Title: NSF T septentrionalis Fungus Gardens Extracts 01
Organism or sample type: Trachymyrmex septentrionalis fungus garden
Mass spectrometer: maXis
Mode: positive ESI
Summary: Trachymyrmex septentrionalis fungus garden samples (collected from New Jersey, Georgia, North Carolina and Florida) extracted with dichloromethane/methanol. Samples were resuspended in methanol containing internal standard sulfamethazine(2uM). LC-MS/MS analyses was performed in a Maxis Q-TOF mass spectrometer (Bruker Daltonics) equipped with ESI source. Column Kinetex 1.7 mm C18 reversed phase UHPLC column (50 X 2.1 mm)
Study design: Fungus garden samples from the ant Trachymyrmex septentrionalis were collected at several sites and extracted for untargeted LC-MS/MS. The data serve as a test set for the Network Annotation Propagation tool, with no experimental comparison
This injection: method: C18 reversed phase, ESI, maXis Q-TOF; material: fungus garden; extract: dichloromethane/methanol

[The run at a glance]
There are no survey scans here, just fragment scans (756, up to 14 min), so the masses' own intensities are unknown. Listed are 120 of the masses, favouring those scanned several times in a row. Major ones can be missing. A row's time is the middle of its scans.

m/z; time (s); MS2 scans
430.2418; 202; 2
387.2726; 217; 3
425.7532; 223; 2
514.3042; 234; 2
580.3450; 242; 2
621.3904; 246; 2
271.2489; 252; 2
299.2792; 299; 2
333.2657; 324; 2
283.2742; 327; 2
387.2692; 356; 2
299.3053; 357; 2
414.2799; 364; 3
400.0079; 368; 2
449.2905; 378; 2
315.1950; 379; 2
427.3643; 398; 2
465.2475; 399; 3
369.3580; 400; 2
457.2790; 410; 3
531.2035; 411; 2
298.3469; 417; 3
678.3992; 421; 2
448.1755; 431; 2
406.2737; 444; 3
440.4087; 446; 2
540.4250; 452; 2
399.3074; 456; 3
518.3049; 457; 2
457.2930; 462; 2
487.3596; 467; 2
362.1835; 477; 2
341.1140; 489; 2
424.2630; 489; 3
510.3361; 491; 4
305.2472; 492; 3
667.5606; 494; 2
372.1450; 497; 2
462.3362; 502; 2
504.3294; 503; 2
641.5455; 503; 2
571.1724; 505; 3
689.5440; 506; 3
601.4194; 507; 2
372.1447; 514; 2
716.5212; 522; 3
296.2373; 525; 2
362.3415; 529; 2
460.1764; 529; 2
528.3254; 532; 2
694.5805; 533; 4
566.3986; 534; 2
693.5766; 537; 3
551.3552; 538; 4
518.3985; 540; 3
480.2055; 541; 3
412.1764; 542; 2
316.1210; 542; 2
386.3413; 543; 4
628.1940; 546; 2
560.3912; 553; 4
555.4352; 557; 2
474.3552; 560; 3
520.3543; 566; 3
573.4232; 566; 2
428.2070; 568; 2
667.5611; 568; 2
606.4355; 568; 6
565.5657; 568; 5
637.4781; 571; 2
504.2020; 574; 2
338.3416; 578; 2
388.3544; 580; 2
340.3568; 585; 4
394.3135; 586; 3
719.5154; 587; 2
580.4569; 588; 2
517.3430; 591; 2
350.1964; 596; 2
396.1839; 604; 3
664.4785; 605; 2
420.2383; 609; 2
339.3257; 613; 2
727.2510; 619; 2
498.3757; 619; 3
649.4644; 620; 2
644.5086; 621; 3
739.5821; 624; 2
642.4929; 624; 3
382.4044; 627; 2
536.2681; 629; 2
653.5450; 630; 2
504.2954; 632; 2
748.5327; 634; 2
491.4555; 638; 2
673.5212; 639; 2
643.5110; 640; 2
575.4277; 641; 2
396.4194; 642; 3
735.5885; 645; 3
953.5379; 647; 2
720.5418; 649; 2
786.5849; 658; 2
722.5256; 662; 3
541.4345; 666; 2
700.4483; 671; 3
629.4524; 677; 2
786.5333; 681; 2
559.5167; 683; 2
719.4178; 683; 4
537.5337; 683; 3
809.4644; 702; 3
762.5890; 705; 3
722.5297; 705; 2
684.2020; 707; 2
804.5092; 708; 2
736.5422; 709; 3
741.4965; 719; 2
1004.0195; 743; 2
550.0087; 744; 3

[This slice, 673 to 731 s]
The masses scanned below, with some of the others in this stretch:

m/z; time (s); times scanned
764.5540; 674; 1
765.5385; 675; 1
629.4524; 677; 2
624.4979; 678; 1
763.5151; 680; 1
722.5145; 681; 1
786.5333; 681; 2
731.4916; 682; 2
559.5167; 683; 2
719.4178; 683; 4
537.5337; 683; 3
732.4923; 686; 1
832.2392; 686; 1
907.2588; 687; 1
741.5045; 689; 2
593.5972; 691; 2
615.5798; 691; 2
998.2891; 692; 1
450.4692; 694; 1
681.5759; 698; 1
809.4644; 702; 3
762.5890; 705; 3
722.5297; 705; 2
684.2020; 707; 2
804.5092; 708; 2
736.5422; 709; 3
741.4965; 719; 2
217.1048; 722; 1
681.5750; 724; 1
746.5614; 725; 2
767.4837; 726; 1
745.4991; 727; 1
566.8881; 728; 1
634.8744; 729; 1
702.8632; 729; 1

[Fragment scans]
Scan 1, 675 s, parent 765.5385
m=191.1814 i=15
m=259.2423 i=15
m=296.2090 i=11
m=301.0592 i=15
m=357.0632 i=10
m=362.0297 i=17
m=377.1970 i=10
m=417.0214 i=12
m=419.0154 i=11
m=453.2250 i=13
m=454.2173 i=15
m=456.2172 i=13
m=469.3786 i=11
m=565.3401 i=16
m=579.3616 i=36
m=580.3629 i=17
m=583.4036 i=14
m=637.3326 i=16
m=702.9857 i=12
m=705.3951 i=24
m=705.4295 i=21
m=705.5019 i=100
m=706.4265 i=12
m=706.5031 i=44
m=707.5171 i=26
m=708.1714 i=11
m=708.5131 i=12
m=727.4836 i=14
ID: Tentative composition C42H79NaO8P+. Another ion of the same compound would help confirm this. Some main peaks are unassigned, so the spectrum may be mixed.

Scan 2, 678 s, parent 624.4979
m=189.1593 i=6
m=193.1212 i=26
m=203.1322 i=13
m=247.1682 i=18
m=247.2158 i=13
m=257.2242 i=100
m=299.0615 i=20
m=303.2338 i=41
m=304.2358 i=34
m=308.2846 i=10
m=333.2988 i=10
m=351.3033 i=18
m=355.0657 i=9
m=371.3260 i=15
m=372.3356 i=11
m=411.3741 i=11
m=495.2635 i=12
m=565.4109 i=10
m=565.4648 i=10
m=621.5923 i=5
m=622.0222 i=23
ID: Tentative composition C40H66NO4+. This scan alone may not settle the call.

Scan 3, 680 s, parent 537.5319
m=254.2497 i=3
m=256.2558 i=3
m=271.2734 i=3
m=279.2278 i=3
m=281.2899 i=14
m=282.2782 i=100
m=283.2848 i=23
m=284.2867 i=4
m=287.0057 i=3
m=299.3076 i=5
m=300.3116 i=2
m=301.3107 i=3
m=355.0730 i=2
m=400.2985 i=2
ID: Tentatively N-[2-(hexadecanoylamino)ethyl]hexadecanamide, CCCCCCCCCCCCCCCC(=O)NCCNC(=O)CCCCCCCCCCCCCCC or a related isomer (C34H68N2O2, [M+H]+). This scan alone may not settle the call. Confidence 0.69.
Peak formulas, by exact mass: m/z 282.2782 C18H36NO+

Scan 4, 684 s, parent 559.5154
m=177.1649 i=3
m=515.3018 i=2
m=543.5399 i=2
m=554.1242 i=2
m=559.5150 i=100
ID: Appears at about the same time as scan 3, and the two masses fit one molecule, C34H68N2O2, as [M+H]+ there and [M+Na]+ here. So this ion is probably C34H68N2NaO2+.

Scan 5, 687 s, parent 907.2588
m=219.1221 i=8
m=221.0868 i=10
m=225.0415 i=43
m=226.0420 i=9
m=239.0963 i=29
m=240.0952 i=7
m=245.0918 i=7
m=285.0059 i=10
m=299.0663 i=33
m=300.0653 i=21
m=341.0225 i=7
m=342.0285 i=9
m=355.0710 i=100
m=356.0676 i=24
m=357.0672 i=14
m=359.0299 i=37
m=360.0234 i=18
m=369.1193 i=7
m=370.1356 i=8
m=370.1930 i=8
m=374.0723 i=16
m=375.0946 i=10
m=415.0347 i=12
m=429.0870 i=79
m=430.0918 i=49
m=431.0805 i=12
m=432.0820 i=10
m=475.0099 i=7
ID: Reads as siloxane background ion. Confidence 0.95.

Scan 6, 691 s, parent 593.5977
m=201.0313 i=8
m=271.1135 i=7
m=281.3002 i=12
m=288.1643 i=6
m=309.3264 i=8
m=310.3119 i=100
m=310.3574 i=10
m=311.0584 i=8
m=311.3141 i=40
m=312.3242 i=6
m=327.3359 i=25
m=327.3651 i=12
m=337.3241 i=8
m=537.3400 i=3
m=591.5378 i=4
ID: The ion is C38H77N2O2+. This scan alone may not settle the call.

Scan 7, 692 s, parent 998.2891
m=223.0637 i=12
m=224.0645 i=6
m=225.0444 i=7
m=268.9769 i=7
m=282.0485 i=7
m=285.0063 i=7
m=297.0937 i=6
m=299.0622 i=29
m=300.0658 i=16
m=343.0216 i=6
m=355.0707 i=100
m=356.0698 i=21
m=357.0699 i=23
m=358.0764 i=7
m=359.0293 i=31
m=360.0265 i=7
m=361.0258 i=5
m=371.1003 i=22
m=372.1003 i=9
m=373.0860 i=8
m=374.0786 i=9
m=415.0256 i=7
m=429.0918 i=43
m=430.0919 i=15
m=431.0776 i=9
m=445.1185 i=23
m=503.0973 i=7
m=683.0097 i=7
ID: Reads as siloxane background ion. Confidence 0.95.

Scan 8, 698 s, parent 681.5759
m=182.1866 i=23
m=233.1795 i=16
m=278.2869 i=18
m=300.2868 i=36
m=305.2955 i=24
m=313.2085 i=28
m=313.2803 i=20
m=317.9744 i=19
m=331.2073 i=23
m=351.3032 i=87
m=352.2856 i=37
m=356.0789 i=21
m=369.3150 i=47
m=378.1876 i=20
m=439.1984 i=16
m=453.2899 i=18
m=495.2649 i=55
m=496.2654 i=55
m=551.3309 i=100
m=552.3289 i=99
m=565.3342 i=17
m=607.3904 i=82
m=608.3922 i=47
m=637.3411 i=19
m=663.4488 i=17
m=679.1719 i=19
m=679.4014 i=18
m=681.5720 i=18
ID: Tentative composition C40H77N2O6+. This scan alone may not settle the call. Some main peaks are unassigned, so the spectrum may be mixed.

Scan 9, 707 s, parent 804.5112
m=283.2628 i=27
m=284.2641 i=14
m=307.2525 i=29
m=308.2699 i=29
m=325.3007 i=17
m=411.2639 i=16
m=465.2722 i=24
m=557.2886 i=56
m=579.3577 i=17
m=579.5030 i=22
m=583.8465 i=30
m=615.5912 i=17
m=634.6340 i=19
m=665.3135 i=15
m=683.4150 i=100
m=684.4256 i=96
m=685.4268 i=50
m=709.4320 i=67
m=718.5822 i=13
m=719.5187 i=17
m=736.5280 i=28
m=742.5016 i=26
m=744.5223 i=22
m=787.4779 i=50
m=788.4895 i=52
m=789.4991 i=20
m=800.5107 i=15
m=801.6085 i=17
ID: Tentative composition C41H74NO14+. Another ion of the same compound would help confirm this.

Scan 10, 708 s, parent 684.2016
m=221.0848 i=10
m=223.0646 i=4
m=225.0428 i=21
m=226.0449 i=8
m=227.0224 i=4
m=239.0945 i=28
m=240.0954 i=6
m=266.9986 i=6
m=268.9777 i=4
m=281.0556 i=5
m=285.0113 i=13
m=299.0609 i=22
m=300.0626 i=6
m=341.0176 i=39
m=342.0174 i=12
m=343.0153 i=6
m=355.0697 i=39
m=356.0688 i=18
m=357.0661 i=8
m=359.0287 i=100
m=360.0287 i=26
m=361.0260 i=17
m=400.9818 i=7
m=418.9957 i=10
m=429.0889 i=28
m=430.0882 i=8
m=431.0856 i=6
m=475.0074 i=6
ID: Reads as siloxane background ion. Confidence 0.95.

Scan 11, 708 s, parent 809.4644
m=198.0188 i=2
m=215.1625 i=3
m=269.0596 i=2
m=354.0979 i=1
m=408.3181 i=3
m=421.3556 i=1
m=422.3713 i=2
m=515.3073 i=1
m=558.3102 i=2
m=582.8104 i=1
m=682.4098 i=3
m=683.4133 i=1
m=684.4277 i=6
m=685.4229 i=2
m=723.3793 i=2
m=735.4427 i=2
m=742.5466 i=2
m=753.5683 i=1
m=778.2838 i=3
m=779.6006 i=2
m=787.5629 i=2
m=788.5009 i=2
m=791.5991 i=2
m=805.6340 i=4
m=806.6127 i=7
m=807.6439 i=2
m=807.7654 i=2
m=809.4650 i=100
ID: Tentative composition C41H70NaO14+. This scan alone may not settle the call.

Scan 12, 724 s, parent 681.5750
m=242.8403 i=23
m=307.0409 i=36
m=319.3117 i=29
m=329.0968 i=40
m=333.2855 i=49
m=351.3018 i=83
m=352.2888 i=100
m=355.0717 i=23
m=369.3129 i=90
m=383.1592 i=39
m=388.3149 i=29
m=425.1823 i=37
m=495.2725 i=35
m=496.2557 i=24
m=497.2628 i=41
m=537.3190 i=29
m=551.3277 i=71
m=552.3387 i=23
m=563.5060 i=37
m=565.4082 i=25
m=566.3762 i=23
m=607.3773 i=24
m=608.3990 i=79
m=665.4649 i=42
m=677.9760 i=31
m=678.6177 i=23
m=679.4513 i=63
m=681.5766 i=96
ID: Tentative composition C40H77N2O6+. This scan alone may not settle the call. Some main peaks are unassigned, so the spectrum may be mixed.

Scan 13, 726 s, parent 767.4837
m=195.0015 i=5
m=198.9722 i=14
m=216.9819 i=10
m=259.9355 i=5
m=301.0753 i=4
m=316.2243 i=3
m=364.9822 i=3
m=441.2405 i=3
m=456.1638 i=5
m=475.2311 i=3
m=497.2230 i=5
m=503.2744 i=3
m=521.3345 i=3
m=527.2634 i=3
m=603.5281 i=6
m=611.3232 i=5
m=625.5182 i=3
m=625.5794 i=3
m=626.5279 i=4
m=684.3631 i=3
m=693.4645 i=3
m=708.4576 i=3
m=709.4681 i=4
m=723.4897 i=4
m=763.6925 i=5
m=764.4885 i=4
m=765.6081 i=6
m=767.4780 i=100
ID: Tentative composition C40H73NaO10P+.

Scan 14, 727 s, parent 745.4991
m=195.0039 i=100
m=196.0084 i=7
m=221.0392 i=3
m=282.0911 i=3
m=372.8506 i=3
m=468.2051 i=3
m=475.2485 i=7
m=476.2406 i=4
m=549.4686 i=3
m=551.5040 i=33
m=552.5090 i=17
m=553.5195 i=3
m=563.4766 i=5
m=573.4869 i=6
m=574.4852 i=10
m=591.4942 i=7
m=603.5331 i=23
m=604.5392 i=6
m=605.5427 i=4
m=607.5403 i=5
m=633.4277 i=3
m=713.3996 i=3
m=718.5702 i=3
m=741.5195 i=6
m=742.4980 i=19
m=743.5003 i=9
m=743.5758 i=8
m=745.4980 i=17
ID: The ion is C38H75NaO10P+.

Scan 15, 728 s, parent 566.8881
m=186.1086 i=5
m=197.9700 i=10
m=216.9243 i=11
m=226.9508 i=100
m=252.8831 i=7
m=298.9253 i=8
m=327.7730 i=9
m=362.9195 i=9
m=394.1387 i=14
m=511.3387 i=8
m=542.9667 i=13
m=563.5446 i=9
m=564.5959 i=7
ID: Reads as salt cluster ion. Confidence 0.65.

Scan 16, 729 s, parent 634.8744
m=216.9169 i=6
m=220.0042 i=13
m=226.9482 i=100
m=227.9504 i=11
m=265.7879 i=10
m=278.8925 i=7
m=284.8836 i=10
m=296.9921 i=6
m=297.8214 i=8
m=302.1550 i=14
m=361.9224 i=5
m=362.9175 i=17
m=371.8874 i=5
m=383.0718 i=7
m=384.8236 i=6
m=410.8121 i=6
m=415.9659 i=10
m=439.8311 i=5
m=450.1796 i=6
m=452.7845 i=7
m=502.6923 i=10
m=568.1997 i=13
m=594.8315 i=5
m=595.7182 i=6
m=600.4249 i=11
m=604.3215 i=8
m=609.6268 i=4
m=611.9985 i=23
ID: Reads as salt cluster ion. Confidence 0.65.

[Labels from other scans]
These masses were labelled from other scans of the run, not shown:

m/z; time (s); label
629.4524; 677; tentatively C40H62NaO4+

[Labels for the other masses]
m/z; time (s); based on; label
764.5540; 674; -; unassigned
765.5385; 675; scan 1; tentatively C42H79NaO8P+ (the spectrum may be mixed)
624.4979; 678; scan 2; tentatively C40H66NO4+
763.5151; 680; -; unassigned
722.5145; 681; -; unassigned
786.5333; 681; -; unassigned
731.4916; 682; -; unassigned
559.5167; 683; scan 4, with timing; probably [M+Na]+ of the molecule that gives 537.5337 (tentatively N-[2-(hexadecanoylamino)ethyl]hexadecanamide or an isomer), usually a lab contaminant
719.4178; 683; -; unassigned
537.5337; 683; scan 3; tentatively N-[2-(hexadecanoylamino)ethyl]hexadecanamide or an isomer, C34H68N2O2 [M+H]+, usually a lab contaminant
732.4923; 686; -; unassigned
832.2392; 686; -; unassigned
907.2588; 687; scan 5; probably a siloxane background ion
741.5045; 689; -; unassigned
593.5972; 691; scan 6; probably C38H77N2O2+
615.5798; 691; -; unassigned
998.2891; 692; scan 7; probably a siloxane background ion
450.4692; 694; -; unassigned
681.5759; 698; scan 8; tentatively C40H77N2O6+ (the spectrum may be mixed)
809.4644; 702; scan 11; tentatively C41H70NaO14+
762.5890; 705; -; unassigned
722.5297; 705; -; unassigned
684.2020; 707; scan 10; probably a siloxane background ion
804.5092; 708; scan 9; tentatively C41H74NO14+
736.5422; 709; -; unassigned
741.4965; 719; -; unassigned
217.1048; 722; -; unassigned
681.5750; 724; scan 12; tentatively C40H77N2O6+ (the spectrum may be mixed)
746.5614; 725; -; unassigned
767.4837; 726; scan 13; tentatively C40H73NaO10P+
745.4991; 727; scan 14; probably C38H75NaO10P+
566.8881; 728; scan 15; probably a salt cluster ion
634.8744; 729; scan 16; probably a salt cluster ion
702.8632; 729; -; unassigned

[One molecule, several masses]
- At 683 s, 2 masses probably come from one molecule, tentatively N-[2-(hexadecanoylamino)ethyl]hexadecanamide or an isomer (C34H68N2O2), usually a lab contaminant: 537.5337 [M+H]+ and 559.5167 [M+Na]+.